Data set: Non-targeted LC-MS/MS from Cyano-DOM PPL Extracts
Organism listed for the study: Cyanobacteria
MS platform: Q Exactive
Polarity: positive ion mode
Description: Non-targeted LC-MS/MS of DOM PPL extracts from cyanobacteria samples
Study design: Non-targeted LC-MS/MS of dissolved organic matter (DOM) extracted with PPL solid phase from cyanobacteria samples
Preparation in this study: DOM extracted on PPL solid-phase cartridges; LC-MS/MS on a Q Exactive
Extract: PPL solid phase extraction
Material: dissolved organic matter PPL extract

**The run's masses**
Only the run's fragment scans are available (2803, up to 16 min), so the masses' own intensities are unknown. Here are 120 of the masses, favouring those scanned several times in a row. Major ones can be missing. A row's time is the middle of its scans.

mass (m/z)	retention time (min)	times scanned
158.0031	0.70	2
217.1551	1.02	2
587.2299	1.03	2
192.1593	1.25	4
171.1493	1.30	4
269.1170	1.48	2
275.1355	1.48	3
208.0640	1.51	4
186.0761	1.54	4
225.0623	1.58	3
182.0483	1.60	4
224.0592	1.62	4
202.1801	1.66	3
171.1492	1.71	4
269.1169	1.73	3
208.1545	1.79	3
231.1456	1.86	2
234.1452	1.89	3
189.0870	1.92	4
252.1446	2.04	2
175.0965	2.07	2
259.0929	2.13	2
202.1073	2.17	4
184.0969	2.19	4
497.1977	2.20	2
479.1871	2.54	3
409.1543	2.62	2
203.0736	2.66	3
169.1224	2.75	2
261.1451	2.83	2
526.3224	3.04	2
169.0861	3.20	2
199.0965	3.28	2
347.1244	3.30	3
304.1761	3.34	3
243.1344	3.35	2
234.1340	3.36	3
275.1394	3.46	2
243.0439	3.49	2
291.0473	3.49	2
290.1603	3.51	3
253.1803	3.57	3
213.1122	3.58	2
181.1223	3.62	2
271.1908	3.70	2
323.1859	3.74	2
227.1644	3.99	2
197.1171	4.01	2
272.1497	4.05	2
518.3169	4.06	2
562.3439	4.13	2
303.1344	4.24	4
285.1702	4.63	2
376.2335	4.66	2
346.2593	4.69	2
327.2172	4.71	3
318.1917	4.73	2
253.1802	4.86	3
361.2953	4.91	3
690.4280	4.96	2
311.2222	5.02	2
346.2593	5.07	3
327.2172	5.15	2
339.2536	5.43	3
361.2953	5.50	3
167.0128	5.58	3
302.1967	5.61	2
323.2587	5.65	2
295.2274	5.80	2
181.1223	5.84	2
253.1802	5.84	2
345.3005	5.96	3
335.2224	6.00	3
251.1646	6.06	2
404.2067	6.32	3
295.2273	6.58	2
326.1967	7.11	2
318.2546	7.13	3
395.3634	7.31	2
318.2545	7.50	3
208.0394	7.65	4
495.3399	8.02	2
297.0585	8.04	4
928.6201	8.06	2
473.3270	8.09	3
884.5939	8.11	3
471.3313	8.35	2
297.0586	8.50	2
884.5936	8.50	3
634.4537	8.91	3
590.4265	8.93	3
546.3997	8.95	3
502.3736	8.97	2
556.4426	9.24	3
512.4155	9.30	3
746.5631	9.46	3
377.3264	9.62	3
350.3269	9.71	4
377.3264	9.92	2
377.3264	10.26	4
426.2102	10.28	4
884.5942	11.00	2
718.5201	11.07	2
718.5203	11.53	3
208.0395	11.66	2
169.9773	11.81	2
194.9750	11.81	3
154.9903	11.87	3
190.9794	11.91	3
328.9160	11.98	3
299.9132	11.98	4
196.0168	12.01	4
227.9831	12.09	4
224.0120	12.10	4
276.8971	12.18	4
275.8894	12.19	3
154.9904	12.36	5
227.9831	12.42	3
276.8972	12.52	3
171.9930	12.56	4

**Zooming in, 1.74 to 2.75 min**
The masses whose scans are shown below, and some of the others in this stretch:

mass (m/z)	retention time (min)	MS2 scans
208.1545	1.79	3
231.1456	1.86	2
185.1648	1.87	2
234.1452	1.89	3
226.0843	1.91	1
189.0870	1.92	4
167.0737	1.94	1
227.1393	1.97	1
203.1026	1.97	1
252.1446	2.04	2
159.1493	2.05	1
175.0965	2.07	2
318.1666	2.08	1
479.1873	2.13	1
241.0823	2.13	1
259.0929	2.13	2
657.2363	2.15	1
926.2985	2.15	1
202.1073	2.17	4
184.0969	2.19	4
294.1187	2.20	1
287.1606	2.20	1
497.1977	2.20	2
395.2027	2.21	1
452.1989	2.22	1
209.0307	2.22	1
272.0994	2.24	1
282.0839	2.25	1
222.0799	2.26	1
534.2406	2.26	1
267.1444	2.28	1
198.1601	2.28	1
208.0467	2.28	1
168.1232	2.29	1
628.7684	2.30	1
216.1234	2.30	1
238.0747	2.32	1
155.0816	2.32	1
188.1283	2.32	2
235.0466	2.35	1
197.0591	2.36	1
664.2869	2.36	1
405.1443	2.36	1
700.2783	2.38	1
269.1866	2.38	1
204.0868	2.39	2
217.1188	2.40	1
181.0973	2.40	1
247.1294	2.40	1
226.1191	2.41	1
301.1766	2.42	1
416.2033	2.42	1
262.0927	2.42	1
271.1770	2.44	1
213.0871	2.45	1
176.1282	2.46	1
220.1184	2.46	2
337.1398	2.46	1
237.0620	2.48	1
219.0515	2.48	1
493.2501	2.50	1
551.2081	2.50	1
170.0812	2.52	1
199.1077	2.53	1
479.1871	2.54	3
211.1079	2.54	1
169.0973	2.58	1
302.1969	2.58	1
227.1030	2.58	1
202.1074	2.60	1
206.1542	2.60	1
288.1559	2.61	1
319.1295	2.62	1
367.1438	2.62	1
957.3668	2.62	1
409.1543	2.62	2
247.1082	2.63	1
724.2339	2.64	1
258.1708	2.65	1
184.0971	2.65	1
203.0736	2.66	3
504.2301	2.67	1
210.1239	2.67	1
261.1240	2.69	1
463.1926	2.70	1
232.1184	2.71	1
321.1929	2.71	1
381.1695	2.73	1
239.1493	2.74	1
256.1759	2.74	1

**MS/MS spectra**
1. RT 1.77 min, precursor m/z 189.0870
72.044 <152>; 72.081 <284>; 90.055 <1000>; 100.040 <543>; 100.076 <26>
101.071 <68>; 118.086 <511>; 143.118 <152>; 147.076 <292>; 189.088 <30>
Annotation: Composition C7H13N2O4+; not identified further. Estimated probability 1.00. Class: Carboxylic acids and derivatives.
Peaks:
m/z 72.044 C3H6NO+
m/z 72.081 C4H10N+
m/z 90.055 C3H8NO2+ loss of C4H5NO2
m/z 100.040 C4H6NO2+ loss of C3H7NO2
m/z 101.071 C4H9N2O+ loss of C3H4O3
m/z 118.086 C5H12NO2+ loss of C2HNO2
m/z 147.076 C5H11N2O3+ loss of C2H2O
m/z 189.088 C7H13N2O4+ (precursor)

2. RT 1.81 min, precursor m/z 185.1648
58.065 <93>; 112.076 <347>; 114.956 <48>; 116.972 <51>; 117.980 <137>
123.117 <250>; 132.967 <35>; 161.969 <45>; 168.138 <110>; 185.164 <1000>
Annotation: Composition C10H21N2O+; not identified further. Estimated probability 0.96.
Peaks:
m/z 58.065 C3H8N+
m/z 112.076 C6H10NO+ loss of C4H11N
m/z 123.117 C9H15+ loss of CH6N2O
m/z 168.138 C10H18NO+ loss of NH3
m/z 185.164 C10H21N2O+ (precursor)

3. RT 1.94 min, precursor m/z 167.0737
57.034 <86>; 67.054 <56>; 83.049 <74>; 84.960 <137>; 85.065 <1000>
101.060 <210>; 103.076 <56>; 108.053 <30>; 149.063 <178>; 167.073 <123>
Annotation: Ion C6H15O3S+, likely [M+H]+ of C6H14O3S; structure open. Estimated probability 0.95.
Ranked candidates for C6H14O3S [M+H]+:
C[S+]([O-])CCC(O)CCO (in silico) 15%
CC(O)C(O)CC[S+](C)[O-] (in silico) 6%
something else 79%
Peaks:
m/z 57.034 C3H5O+
m/z 67.054 C5H7+
m/z 83.049 C5H7O+
m/z 85.065 C5H9O+
m/z 101.060 C5H9O2+
m/z 103.076 C5H11O2+ loss of CH4OS
m/z 149.063 C6H13O2S+ loss of H2O
m/z 167.073 C6H15O3S+ (precursor)

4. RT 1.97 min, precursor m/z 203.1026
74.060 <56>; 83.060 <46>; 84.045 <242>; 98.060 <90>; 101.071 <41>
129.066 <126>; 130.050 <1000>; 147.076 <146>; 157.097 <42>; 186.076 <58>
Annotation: Ion C8H15N2O4+, likely [M+H]+ of C8H14N2O4; structure open. Estimated probability 0.93. Class: Carboxylic acids and derivatives.
Ranked candidates for C8H14N2O4 [M+H]+:
propionylglutamine, CCC(=O)NC(CCC(N)=O)C(=O)O 16%
2,2-bis(propanoylamino)acetic acid, CCC(=O)NC(NC(=O)CC)C(=O)O 4%
something else 80%
Peaks:
m/z 74.060 C3H8NO+
m/z 83.060 C4H7N2+
m/z 84.045 C4H6NO+
m/z 98.060 C5H8NO+
m/z 101.071 C4H9N2O+
m/z 129.066 C5H9N2O2+ loss of C3H6O2
m/z 130.050 C5H8NO3+ loss of C3H7NO
m/z 147.076 C5H11N2O3+ loss of C3H4O
m/z 157.097 C7H13N2O2+ loss of CH2O2
m/z 186.076 C8H12NO4+ loss of NH3

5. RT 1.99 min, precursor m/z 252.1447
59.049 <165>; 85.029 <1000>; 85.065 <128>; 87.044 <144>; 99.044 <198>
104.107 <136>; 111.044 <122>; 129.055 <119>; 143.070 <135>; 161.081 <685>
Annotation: Ion C10H22NO6+, likely [M+NH4]+ of C10H18O6; structure open. Estimated probability 0.91.
Peaks:
m/z 59.049 C3H7O+
m/z 85.029 C4H5O2+
m/z 85.065 C5H9O+
m/z 87.044 C4H7O2+
m/z 99.044 C5H7O2+
m/z 111.044 C6H7O2+
m/z 129.055 C6H9O3+
m/z 143.070 C7H11O3+
m/z 161.081 C7H13O4+ loss of C3H9NO2

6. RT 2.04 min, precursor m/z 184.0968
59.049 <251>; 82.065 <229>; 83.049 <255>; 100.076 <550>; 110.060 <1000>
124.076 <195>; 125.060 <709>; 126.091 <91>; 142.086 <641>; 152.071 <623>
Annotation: Composition C9H14NO3+; not identified further. Possibly formed in the source. Estimated probability 0.99.
Peaks:
m/z 59.049 C3H7O+
m/z 82.065 C5H8N+
m/z 83.049 C5H7O+
m/z 100.076 C5H10NO+ loss of C4H4O2
m/z 110.060 C6H8NO+ loss of C3H6O2
m/z 124.076 C7H10NO+ loss of C2H4O2
m/z 125.060 C7H9O2+ loss of C2H5NO
m/z 126.091 C7H12NO+ loss of C2H2O2
m/z 142.086 C7H12NO2+ loss of C2H2O
m/z 152.071 C8H10NO2+ loss of CH4O

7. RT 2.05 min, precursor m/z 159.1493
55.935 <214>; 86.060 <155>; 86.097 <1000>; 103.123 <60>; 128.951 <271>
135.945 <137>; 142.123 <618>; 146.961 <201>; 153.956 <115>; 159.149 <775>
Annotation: Likely C3:0 Cadaverine, CCC(=O)NCCCCCN (C8H18N2O, [M+H]+). Estimated probability 0.83.
Ranked candidates for C8H18N2O [M+H]+:
C3:0 Cadaverine, CCC(=O)NCCCCCN 83%
something else 17%
Peaks:
m/z 86.060 C4H8NO+ loss of C4H11N
m/z 86.097 C5H12N+ loss of C3H7NO
m/z 103.123 C5H15N2+ loss of C3H4O
m/z 142.123 C8H16NO+ loss of NH3
m/z 159.149 C8H19N2O+ (precursor)

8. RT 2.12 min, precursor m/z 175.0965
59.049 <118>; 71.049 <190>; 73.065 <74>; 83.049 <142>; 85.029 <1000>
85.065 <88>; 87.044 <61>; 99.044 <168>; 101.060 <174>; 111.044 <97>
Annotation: Composition C8H15O4+; not identified further. Estimated probability 1.00.
Peaks:
m/z 59.049 C3H7O+
m/z 71.049 C4H7O+
m/z 73.065 C4H9O+
m/z 83.049 C5H7O+ loss of C3H8O3
m/z 85.029 C4H5O2+ loss of C4H10O2
m/z 85.065 C5H9O+ loss of C3H6O3
m/z 87.044 C4H7O2+ loss of C4H8O2
m/z 99.044 C5H7O2+ loss of C3H8O2
m/z 101.060 C5H9O2+ loss of C3H6O2
m/z 111.044 C6H7O2+

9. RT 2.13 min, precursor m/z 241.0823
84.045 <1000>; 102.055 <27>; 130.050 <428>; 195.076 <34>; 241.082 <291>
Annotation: Composition C10H13N2O5+; not identified further. Estimated probability 0.99. Class: Carboxylic acids and derivatives.
Peaks:
m/z 84.045 C4H6NO+
m/z 130.050 C5H8NO3+
m/z 241.082 C10H13N2O5+ (precursor)

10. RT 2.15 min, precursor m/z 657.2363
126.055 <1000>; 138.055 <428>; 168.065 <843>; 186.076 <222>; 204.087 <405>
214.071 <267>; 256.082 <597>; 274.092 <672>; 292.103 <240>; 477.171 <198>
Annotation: Composition C25H41N2O18+; not identified further. Estimated probability 1.00. Class: Organooxygen compounds.
Peaks:
m/z 126.055 C6H8NO2+
m/z 138.055 C7H8NO2+
m/z 168.065 C8H10NO3+
m/z 186.076 C8H12NO4+
m/z 204.087 C8H14NO5+
m/z 214.071 C9H12NO5+
m/z 256.082 C11H14NO6+
m/z 274.092 C11H16NO7+
m/z 292.103 C11H18NO8+
m/z 477.171 C19H29N2O12+

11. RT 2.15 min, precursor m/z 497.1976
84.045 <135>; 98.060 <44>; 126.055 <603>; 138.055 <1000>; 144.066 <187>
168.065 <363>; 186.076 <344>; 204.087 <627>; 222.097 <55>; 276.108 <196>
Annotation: Neutral formula C19H32N2O13 ([M+H]+); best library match (NAG)(NAM)-None, SMILES CC(=O)NC1C(OC2C(CO)OC(O)C(NC(C)=O)C2OC(C)C(=O)O)OC(CO)C(O)C1O. Compound class: Organic oxygen compounds / Organooxygen compounds.
Peaks:
m/z 84.045 C4H6NO+
m/z 98.060 C5H8NO+
m/z 126.055 C6H8NO2+
m/z 138.055 C7H8NO2+
m/z 144.066 C6H10NO3+
m/z 168.065 C8H10NO3+
m/z 186.076 C8H12NO4+
m/z 204.087 C8H14NO5+ HexNAc oxonium
m/z 276.108 C11H18NO7+

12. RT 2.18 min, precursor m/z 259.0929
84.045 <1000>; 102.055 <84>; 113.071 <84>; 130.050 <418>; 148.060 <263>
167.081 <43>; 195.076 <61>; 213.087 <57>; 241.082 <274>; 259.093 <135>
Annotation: Tentatively Glu-glu, NC(CCC(=O)O)C(=O)NC(CCC(=O)O)C(=O)O or a related isomer (C10H16N2O7, [M+H-H2O]+). Estimated probability 0.54. Class: Carboxylic acids and derivatives.
Peaks:
m/z 84.045 C4H6NO+
m/z 102.055 C4H8NO2+
m/z 113.071 C5H9N2O+
m/z 130.050 C5H8NO3+
m/z 148.060 C5H10NO4+
m/z 167.081 C8H11N2O2+ loss of C2H4O4
m/z 195.076 C9H11N2O3+ loss of CH2O2 + H2O
m/z 213.087 C9H13N2O4+ loss of CH2O2
m/z 241.082 C10H13N2O5+ loss of H2O
m/z 259.093 C10H15N2O6+ (precursor)

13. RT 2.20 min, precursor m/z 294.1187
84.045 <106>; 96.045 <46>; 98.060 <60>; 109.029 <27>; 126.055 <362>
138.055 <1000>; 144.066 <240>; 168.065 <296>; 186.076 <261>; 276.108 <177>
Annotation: Level 2: N-Acetylmuramic Acid | C11H19NO8 | [M+H]+ | CC(=O)NC1C(O)OC(CO)C(O)C1OC(C)C(=O)O. Belongs to Organic oxygen compounds / Organooxygen compounds.
Peaks:
m/z 84.045 C4H6NO+
m/z 96.045 C5H6NO+
m/z 98.060 C5H8NO+
m/z 109.029 C6H5O2+
m/z 126.055 C6H8NO2+
m/z 138.055 C7H8NO2+
m/z 144.066 C6H10NO3+
m/z 168.065 C8H10NO3+
m/z 186.076 C8H12NO4+
m/z 276.108 C11H18NO7+ loss of H2O

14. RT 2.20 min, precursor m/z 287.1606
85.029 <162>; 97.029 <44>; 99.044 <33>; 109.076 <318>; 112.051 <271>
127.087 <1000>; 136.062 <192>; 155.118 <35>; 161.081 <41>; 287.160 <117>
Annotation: Best ion formula, uncertain: C13H23N2O5+. Another ion of the same compound would help confirm this. Estimated probability 0.76.
Peaks:
m/z 85.029 C4H5O2+
m/z 97.029 C5H5O2+
m/z 109.076 C6H9N2+
m/z 127.087 C6H11N2O+
m/z 161.081 C7H13O4+
m/z 287.160 C13H23N2O5+ (precursor)

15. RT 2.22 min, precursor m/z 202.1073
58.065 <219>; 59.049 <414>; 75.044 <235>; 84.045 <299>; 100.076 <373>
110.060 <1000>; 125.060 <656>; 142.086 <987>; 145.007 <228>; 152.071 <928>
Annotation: Composition C9H16NO4+; not identified further. Estimated probability 0.93.
Peaks:
m/z 58.065 C3H8N+
m/z 59.049 C3H7O+
m/z 75.044 C3H7O2+
m/z 84.045 C4H6NO+
m/z 100.076 C5H10NO+
m/z 110.060 C6H8NO+ loss of C3H8O3
m/z 125.060 C7H9O2+ loss of C2H7NO2
m/z 142.086 C7H12NO2+ loss of C2H4O2
m/z 152.071 C8H10NO2+

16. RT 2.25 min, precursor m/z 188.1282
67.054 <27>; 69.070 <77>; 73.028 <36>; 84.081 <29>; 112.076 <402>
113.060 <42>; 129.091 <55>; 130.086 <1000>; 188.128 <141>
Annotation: Ion C9H18NO3+, likely [M+H]+ of C9H17NO3; structure open. Estimated probability 0.95. Class: Carboxylic acids and derivatives.
Ranked candidates for C9H17NO3 [M+H]+:
CC(=O)CC(C)NCCCC(=O)O 46%
CC(=O)CC(C)NC(C)(C)C(=O)O 13%
something else 41%
Peaks:
m/z 69.070 C5H9+
m/z 112.076 C6H10NO+ loss of C3H8O2
m/z 113.060 C6H9O2+ loss of C3H9NO
m/z 129.091 C7H13O2+ loss of C2H5NO
m/z 130.086 C6H12NO2+ loss of C3H6O
m/z 188.128 C9H18NO3+ (precursor)

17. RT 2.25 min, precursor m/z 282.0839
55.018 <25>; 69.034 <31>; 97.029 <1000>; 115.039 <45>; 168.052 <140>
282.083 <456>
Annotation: Ion C10H12N5O5+, likely [M+H]+ of C10H11N5O5; structure open. Estimated probability 0.89.
Ranked candidates:
Nc1nc2c(nc3n2C2OC(CO3)C(O)C2O)c(=O)[nH]1 as [M+H]+ 17%
8-hydroxyguanosine, Nc1nc2c([nH]c(=O)n2C2OC(CO)C(O)C2O)c(=O)[nH]1 as [M+H-H2O]+ 14%
something else 69%
Peaks:
m/z 97.029 C5H5O2+
m/z 115.039 C5H7O3+
m/z 168.052 C5H6N5O2+
m/z 282.083 C10H12N5O5+ (precursor)

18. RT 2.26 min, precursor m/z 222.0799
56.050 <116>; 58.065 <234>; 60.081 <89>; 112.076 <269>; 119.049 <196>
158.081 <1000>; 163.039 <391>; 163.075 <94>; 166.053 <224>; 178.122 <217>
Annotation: Ion C8H16NO4S+, likely [M+H]+ of C8H15NO4S; structure open. Estimated probability 0.97. Class: Carboxylic acids and derivatives.
Ranked candidates for C8H15NO4S [M+H]+:
CCC(=O)NC(CCS(C)=O)C(=O)O (in silico) 20%
something else 80%
Peaks:
m/z 56.050 C3H6N+
m/z 58.065 C3H8N+
m/z 60.081 C3H10N+
m/z 112.076 C6H10NO+
m/z 119.049 C8H7O+
m/z 158.081 C7H12NO3+ loss of CH4OS
m/z 166.053 C5H12NO3S+ loss of C3H4O

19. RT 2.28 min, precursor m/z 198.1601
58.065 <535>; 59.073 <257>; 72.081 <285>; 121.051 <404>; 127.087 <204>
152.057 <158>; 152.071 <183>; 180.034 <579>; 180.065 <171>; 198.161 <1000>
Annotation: Best ion formula, uncertain: C10H20N3O+. Another ion of the same compound would help confirm this. Estimated probability 0.66.
Peaks:
m/z 58.065 C3H8N+
m/z 72.081 C4H10N+
m/z 127.087 C6H11N2O+ loss of C4H9N
m/z 198.161 C10H20N3O+ (precursor)

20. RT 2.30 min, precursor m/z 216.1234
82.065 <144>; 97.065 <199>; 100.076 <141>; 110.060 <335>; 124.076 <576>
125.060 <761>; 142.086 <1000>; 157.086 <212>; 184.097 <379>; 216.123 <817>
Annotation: Composition C10H18NO4+; not identified further. Estimated probability 1.00.
Ranked candidates for C10H19NO5 [M+H-H2O]+:
N-(4-hydroxy-5,6-dimethoxy-2-methyloxan-3-yl)acetamide, COC1OC(C)C(NC(C)=O)C(O)C1OC 15%
COC1C(O)OC(C)C(NC(C)=O)C1OC (in silico) 5%
something else 80%
Peaks:
m/z 82.065 C5H8N+
m/z 97.065 C6H9O+
m/z 100.076 C5H10NO+
m/z 110.060 C6H8NO+
m/z 124.076 C7H10NO+ loss of C3H8O3
m/z 125.060 C7H9O2+ loss of C3H9NO2
m/z 142.086 C7H12NO2+ loss of C3H6O2
m/z 157.086 C8H13O3+ loss of C2H5NO
m/z 184.097 C9H14NO3+ loss of CH4O
m/z 216.123 C10H18NO4+ (precursor)

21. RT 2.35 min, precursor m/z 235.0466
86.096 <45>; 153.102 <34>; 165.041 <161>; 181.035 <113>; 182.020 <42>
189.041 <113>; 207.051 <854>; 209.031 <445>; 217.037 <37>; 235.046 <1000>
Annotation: Ion C9H7N4O4+, likely [M+H]+ of C9H6N4O4; structure open. Estimated probability 0.80. Class: Pteridines and derivatives.
Ranked candidates for C9H6N4O4 [M+H]+:
CC(=O)C(=O)c1cnc2[nH]c(=O)[nH]c(=O)c2n1 (in silico) 19%
something else 81%
Peaks:
m/z 165.041 C6H5N4O2+ loss of C3H2O2
m/z 181.035 C6H5N4O3+ loss of C3H2O
m/z 182.020 C6H4N3O4+ loss of C3H3N
m/z 189.041 C8H5N4O2+ loss of CH2O2
m/z 207.051 C8H7N4O3+ loss of CO
m/z 209.031 C7H5N4O4+ loss of C2H2
m/z 235.046 C9H7N4O4+ (precursor)

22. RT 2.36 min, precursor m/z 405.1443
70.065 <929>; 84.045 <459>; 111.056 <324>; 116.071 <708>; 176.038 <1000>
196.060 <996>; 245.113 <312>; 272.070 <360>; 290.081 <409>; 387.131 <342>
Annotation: Candidate ion formulas, none certain: C15H25N4O7S+ 0.76. If right, neutral C15H24N4O7S, [M+H]+. Under C15H25N4O7S+: fragments: 290.081 C10H16N3O5S+, 272.070 C10H14N3O4S+, 245.113 C10H17N2O5+, 196.060 C9H10NO4+, 176.038 C6H10NO3S+, 116.071 C5H10NO2+, 111.056 C5H7N2O+, 84.045 C4H6NO+, 70.065 C4H8N+.

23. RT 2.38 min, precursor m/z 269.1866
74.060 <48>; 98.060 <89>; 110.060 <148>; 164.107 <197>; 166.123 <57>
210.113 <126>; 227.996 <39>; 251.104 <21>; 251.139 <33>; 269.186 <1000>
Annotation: Composition C14H25N2O3+; not identified further. Estimated probability 0.94.
Peaks:
m/z 74.060 C3H8NO+
m/z 98.060 C5H8NO+
m/z 110.060 C6H8NO+
m/z 164.107 C10H14NO+
m/z 166.123 C10H16NO+
m/z 210.113 C11H16NO3+ loss of C3H9N
m/z 269.186 C14H25N2O3+ (precursor)

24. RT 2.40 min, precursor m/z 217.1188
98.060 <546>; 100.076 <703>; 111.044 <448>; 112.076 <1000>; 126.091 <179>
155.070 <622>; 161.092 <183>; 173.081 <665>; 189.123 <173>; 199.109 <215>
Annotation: Tentatively 2,5-Bis(acetylamino)pentanoic acid, CC(=O)NCCCC(NC(C)=O)C(=O)O or a related isomer (C9H16N2O4, [M+H]+). Estimated probability 0.60. Class: Carboxylic acids and derivatives.
Ranked candidates for C9H16N2O4 [M+H]+:
2,5-Bis(acetylamino)pentanoic acid, CC(=O)NCCCC(NC(C)=O)C(=O)O 25%
something else 75%
Peaks:
m/z 98.060 C5H8NO+
m/z 100.076 C5H10NO+
m/z 111.044 C6H7O2+
m/z 112.076 C6H10NO+
m/z 126.091 C7H12NO+ loss of C2H5NO3
m/z 155.070 C8H11O3+ loss of CH6N2O
m/z 161.092 C6H13N2O3+ loss of C3H4O
m/z 173.081 C8H13O4+ loss of CH4N2
m/z 189.123 C8H17N2O3+ loss of CO

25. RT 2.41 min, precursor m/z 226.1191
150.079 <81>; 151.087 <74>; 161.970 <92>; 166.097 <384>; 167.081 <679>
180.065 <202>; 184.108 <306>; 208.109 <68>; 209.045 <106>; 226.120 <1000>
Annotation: Composition C10H16N3O3+; not identified further. Estimated probability 0.99.
Peaks:
m/z 150.079 C8H10N2O+•
m/z 151.087 C8H11N2O+ loss of C2H5NO2
m/z 166.097 C8H12N3O+ loss of C2H4O2
m/z 167.081 C8H11N2O2+ loss of C2H5NO
m/z 180.065 C9H10NO3+ loss of CH6N2
m/z 184.108 C8H14N3O2+ loss of C2H2O
m/z 226.120 C10H16N3O3+ (precursor)

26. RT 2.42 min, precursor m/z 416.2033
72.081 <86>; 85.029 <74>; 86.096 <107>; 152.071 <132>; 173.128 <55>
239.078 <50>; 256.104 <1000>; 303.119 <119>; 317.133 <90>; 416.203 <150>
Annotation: Candidate ion formulas, none certain: C18H30N3O8+ 0.64. If right, neutral C18H29N3O8, [M+H]+. Under C18H30N3O8+: peaks explained: 317.133 C13H21N2O7+, 303.119 C12H19N2O7+, 256.104 C8H18NO8+, 173.128 C8H17N2O2+, 152.071 C8H10NO2+, 86.096 C5H12N+, 85.029 C4H5O2+, 72.081 C4H10N+.

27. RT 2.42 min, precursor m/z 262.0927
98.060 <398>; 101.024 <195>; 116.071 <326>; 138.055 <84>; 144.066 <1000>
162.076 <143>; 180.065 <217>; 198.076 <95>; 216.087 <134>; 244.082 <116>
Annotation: Composition C10H16NO7+; not identified further. Estimated probability 1.00. Class: Carboxylic acids and derivatives.
Peaks:
m/z 98.060 C5H8NO+
m/z 101.024 C4H5O3+
m/z 116.071 C5H10NO2+
m/z 138.055 C7H8NO2+
m/z 144.066 C6H10NO3+
m/z 162.076 C6H12NO4+
m/z 180.065 C9H10NO3+
m/z 198.076 C9H12NO4+ loss of CH2O2 + H2O
m/z 216.087 C9H14NO5+ loss of CH2O2
m/z 244.082 C10H14NO6+ loss of H2O

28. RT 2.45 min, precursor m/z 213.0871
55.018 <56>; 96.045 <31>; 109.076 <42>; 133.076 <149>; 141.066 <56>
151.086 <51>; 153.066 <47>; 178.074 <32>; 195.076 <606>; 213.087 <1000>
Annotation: Composition C9H13N2O4+; not identified further. Estimated probability 0.99.
Peaks:
m/z 55.018 C3H3O+
m/z 96.045 C5H6NO+
m/z 109.076 C6H9N2+
m/z 133.076 C8H9N2+ loss of CH4O4
m/z 141.066 C6H9N2O2+ loss of C3H4O2
m/z 151.086 C8H11N2O+ loss of CH2O3
m/z 153.066 C7H9N2O2+ loss of C2H4O2
m/z 195.076 C9H11N2O3+ loss of H2O
m/z 213.087 C9H13N2O4+ (precursor)

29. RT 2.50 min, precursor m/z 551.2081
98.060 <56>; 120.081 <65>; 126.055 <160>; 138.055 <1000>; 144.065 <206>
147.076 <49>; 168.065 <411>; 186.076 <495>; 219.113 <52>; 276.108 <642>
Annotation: Composition C22H35N2O14+; not identified further. Estimated probability 0.94.
Peaks:
m/z 98.060 C5H8NO+
m/z 120.081 C8H10N+
m/z 126.055 C6H8NO2+
m/z 138.055 C7H8NO2+
m/z 144.065 C6H10NO3+
m/z 147.076 C5H11N2O3+
m/z 168.065 C8H10NO3+
m/z 186.076 C8H12NO4+
m/z 219.113 C12H15N2O2+
m/z 276.108 C11H18NO7+

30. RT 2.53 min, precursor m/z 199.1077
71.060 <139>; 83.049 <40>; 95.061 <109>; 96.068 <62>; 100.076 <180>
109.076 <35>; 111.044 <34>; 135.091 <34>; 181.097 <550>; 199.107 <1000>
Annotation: Best ion formula, uncertain: C9H15N2O3+. Estimated probability 0.65.
Peaks:
m/z 71.060 C3H7N2+
m/z 83.049 C5H7O+
m/z 95.061 C5H7N2+
m/z 100.076 C5H10NO+ loss of C4H5NO2
m/z 109.076 C6H9N2+ loss of C3H6O3
m/z 111.044 C6H7O2+ loss of C3H8N2O
m/z 135.091 C8H11N2+ loss of CH2O2 + H2O
m/z 181.097 C9H13N2O2+ loss of H2O
m/z 199.107 C9H15N2O3+ (precursor)

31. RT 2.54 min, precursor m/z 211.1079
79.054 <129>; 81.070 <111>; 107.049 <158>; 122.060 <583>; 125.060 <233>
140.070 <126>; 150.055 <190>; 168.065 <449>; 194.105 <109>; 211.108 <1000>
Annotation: Composition C10H15N2O3+; not identified further. Estimated probability 0.95.
Peaks:
m/z 79.054 C6H7+
m/z 81.070 C6H9+
m/z 107.049 C7H7O+
m/z 122.060 C7H8NO+ loss of C3H7NO2
m/z 125.060 C7H9O2+ loss of C3H6N2O
m/z 140.070 C7H10NO2+ loss of C3H5NO
m/z 150.055 C8H8NO2+ loss of C2H7NO
m/z 168.065 C8H10NO3+ loss of C2H5N
m/z 194.105 C10H14N2O2+•
m/z 211.108 C10H15N2O3+ (precursor)

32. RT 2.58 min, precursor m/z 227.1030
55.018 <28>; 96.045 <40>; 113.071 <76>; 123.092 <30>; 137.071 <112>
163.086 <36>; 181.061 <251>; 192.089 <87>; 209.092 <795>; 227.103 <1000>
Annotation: Ion C10H15N2O4+, likely [M+H]+ of C10H14N2O4; structure open. Estimated probability 0.98.
Peaks:
m/z 96.045 C5H6NO+
m/z 113.071 C5H9N2O+
m/z 137.071 C7H9N2O+ loss of C3H6O3
m/z 163.086 C9H11N2O+ loss of CH2O2 + H2O
m/z 181.061 C8H9N2O3+ loss of C2H6O
m/z 192.089 C10H12N2O2+•
m/z 209.092 C10H13N2O3+ loss of H2O
m/z 227.103 C10H15N2O4+ (precursor)

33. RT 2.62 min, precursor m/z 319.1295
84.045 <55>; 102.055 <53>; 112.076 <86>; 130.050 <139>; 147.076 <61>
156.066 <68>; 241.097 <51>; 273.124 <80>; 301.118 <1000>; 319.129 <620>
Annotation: Composition C16H19N2O5+; not identified further. Estimated probability 0.98.
Peaks:
m/z 84.045 C4H6NO+
m/z 102.055 C4H8NO2+
m/z 112.076 C6H10NO+
m/z 130.050 C5H8NO3+
m/z 147.076 C5H11N2O3+
m/z 156.066 C7H10NO3+
m/z 241.097 C14H13N2O2+ loss of C2H6O3
m/z 273.124 C15H17N2O3+ loss of CH2O2
m/z 301.118 C16H17N2O4+ loss of H2O
m/z 319.129 C16H19N2O5+ (precursor)

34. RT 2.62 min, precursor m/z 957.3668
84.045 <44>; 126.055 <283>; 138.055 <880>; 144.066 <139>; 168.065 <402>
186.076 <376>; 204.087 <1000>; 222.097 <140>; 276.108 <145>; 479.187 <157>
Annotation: Composition C38H61N4O24+; not identified further. Estimated probability 0.90. Class: Organooxygen compounds.
Ranked candidates:
CC(=O)NC1C(OC2C(CO)OC(OC3C(CO)OC(OC4C5COC(O5)C(NC(C)=O)C4OC(C)C(=O)O)C(NC(C)=O)C3O)C(NC(C)=O)C2OC(C)C(=O)O)OC(CO)C(O)C1O as [M+H]+ 27%
opyranose, CC(=O)NC1C(OC2C(CO)OC(OC3C(CO)OC(OC4C(CO)OC(O)C(NC(C)=O)C4OC(C)C(=O)O)C(NC(C)=O)C3O)C(NC(C)=O)C2OC(C)C(=O)O)OC(CO)C(O)C1O as [M+H-H2O]+ 11%
CC(=O)NC1C(O)OC(CO)C(OC2OC(CO)C(OC3OC(CO)C(OC4OC(CO)C(O)C(OC(C)C(=O)O)C4NC(C)=O)C(O)C3NC(C)=O)C(OC(C)C(=O)O)C2NC(C)=O)C1O as [M+H-H2O]+ 8%
something else 54%
Peaks:
m/z 84.045 C4H6NO+
m/z 126.055 C6H8NO2+
m/z 138.055 C7H8NO2+
m/z 144.066 C6H10NO3+
m/z 168.065 C8H10NO3+
m/z 186.076 C8H12NO4+
m/z 204.087 C8H14NO5+
m/z 222.097 C8H16NO6+
m/z 276.108 C11H18NO7+

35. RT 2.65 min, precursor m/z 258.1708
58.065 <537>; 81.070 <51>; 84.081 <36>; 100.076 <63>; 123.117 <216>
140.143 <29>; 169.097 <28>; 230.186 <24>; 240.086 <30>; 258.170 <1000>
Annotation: Ion C13H24NO4+, likely [M+H]+ of C13H23NO4; structure open. Estimated probability 0.94.
Ranked candidates for C13H23NO4 [M+H]+:
4-oxo-4-(2,2,6,6-tetramethylpiperidin-4-yl)oxybutanoic acid, CC1(C)CC(OC(=O)CCC(=O)O)CC(C)(C)N1 39%
COC(=O)CC(=O)OC1CC(C)(C)NC(C)(C)C1 7%
something else 54%
Peaks:
m/z 58.065 C3H8N+
m/z 81.070 C6H9+
m/z 84.081 C5H10N+
m/z 100.076 C5H10NO+
m/z 123.117 C9H15+
m/z 140.143 C9H18N+
m/z 258.170 C13H24NO4+ (precursor)

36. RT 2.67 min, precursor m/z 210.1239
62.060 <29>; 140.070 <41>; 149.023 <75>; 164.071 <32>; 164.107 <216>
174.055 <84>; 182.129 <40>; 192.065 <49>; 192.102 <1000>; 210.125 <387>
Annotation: Best ion formula, uncertain: C10H16N3O2+. Another ion of the same compound would help confirm this. Much of the strong signal is not assigned to this ion.

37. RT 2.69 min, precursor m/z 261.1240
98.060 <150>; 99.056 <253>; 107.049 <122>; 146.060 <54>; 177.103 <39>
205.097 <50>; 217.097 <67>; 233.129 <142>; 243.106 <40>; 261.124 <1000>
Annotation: Composition C14H17N2O3+; not identified further. Estimated probability 0.99. Class: Carboxylic acids and derivatives.
Peaks:
m/z 98.060 C5H8NO+
m/z 99.056 C4H7N2O+
m/z 107.049 C7H7O+
m/z 146.060 C9H8NO+
m/z 177.103 C10H13N2O+ loss of C4H4O2
m/z 205.097 C11H13N2O2+ loss of C3H4O
m/z 217.097 C12H13N2O2+ loss of C2H4O
m/z 233.129 C13H17N2O2+ loss of CO
m/z 261.124 C14H17N2O3+ (precursor)

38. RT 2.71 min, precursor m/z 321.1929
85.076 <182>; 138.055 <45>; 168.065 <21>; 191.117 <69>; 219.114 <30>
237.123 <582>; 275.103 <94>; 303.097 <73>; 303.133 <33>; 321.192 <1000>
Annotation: Low-mass fragments fit 85.076 C4H9N2+. Candidate ion formulas, none certain: C16H25N4O3+ 0.25.

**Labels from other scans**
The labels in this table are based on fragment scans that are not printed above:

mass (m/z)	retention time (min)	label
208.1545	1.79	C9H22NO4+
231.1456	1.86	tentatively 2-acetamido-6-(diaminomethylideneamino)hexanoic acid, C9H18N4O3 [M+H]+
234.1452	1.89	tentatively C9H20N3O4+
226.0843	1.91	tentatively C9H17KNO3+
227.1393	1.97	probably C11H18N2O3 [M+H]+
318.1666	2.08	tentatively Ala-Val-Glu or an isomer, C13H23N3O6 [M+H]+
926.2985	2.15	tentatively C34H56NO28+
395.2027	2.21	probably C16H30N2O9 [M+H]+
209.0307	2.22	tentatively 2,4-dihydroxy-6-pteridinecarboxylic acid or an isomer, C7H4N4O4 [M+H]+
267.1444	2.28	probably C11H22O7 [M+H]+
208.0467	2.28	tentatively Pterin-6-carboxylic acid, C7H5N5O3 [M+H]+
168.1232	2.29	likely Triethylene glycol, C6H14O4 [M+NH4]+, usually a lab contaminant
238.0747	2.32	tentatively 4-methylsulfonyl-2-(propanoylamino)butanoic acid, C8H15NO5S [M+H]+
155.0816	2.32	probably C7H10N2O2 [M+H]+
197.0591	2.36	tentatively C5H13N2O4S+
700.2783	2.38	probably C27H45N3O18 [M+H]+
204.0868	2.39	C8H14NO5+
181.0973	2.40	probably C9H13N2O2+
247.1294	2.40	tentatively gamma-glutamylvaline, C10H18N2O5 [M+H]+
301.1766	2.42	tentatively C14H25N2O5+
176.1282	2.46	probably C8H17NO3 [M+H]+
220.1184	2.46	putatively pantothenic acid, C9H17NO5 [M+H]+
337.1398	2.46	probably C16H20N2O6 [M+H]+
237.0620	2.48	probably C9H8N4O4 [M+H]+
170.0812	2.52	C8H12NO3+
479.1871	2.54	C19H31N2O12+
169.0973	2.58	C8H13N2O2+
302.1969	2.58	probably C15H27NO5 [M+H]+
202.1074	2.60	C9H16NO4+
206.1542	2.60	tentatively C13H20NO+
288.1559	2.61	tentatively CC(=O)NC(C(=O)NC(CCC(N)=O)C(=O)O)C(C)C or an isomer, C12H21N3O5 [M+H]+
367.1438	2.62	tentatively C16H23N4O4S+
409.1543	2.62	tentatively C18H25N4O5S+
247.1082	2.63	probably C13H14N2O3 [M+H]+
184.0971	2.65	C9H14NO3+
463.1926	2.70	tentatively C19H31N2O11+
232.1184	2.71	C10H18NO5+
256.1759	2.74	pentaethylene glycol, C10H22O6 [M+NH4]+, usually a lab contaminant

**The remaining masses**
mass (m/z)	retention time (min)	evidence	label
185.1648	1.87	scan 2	C10H21N2O+
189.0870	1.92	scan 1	C7H13N2O4+
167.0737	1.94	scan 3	probably C6H14O3S [M+H]+
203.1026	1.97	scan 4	probably C8H14N2O4 [M+H]+
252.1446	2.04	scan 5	probably C10H18O6 [M+NH4]+
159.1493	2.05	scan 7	likely C3:0 Cadaverine, C8H18N2O [M+H]+
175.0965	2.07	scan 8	C8H15O4+
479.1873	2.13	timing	probably [M+H-H2O]+ of the molecule that gives 497.1977 (putatively (NAG)(NAM)-None)
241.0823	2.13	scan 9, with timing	probably [M+H-2H2O]+ of the molecule that gives 259.0929 (tentatively Glu-glu or an isomer)
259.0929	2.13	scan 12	tentatively Glu-glu or an isomer, C10H16N2O7 [M+H-H2O]+
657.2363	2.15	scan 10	C25H41N2O18+
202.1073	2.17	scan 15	C9H16NO4+
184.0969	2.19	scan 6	C9H14NO3+
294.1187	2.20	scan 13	putatively N-Acetylmuramic Acid, C11H19NO8 [M+H]+
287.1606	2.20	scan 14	tentatively C13H23N2O5+
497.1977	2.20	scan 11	putatively (NAG)(NAM)-None, C19H32N2O13 [M+H]+
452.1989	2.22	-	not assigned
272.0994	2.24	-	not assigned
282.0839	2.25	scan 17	probably C10H11N5O5 [M+H]+
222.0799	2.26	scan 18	probably C8H15NO4S [M+H]+
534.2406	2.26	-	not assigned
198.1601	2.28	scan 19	tentatively C10H20N3O+
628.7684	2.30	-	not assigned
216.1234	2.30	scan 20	C10H18NO4+
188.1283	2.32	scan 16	probably C9H17NO3 [M+H]+
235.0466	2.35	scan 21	probably C9H6N4O4 [M+H]+
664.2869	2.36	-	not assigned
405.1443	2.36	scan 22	not assigned
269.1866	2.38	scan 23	C14H25N2O3+
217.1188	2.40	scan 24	tentatively 2,5-Bis(acetylamino)pentanoic acid or an isomer, C9H16N2O4 [M+H]+
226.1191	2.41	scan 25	C10H16N3O3+
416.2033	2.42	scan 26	not assigned
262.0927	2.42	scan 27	C10H16NO7+
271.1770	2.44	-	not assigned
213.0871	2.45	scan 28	C9H13N2O4+
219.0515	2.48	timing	probably [M+H-H2O]+ of the molecule that gives 237.0620 (C9H8N4O4)
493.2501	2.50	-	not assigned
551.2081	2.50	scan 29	C22H35N2O14+
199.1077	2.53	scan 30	tentatively C9H15N2O3+
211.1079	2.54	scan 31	C10H15N2O3+
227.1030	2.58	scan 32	probably C10H14N2O4 [M+H]+
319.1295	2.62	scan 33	C16H19N2O5+
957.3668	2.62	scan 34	C38H61N4O24+
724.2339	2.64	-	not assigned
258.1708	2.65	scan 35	probably C13H23NO4 [M+H]+
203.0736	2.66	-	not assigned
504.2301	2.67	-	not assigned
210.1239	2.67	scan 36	tentatively C10H16N3O2+ (the spectrum may be mixed)
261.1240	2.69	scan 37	C14H17N2O3+
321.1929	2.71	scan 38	not assigned
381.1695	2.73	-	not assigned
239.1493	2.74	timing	probably [M+H]+ of the molecule that gives 256.1759 (pentaethylene glycol), usually a lab contaminant

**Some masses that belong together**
- At 2.13 min, 2 masses probably come from one molecule, tentatively Glu-glu or an isomer (C10H16N2O7): 259.0929 [M+H-H2O]+ and 241.0823 [M+H-2H2O]+.
- At 2.20 min, 2 masses probably come from one molecule, putatively (NAG)(NAM)-None (C19H32N2O13): 497.1977 [M+H]+ and 479.1873 [M+H-H2O]+.
- At 2.48 min, 2 masses probably come from one molecule, C9H8N4O4: 237.0620 [M+H]+ and 219.0515 [M+H-H2O]+.
- At 2.74 min, 2 masses probably come from one molecule, pentaethylene glycol (C10H22O6), usually a lab contaminant: 256.1759 [M+NH4]+ and 239.1493 [M+H]+.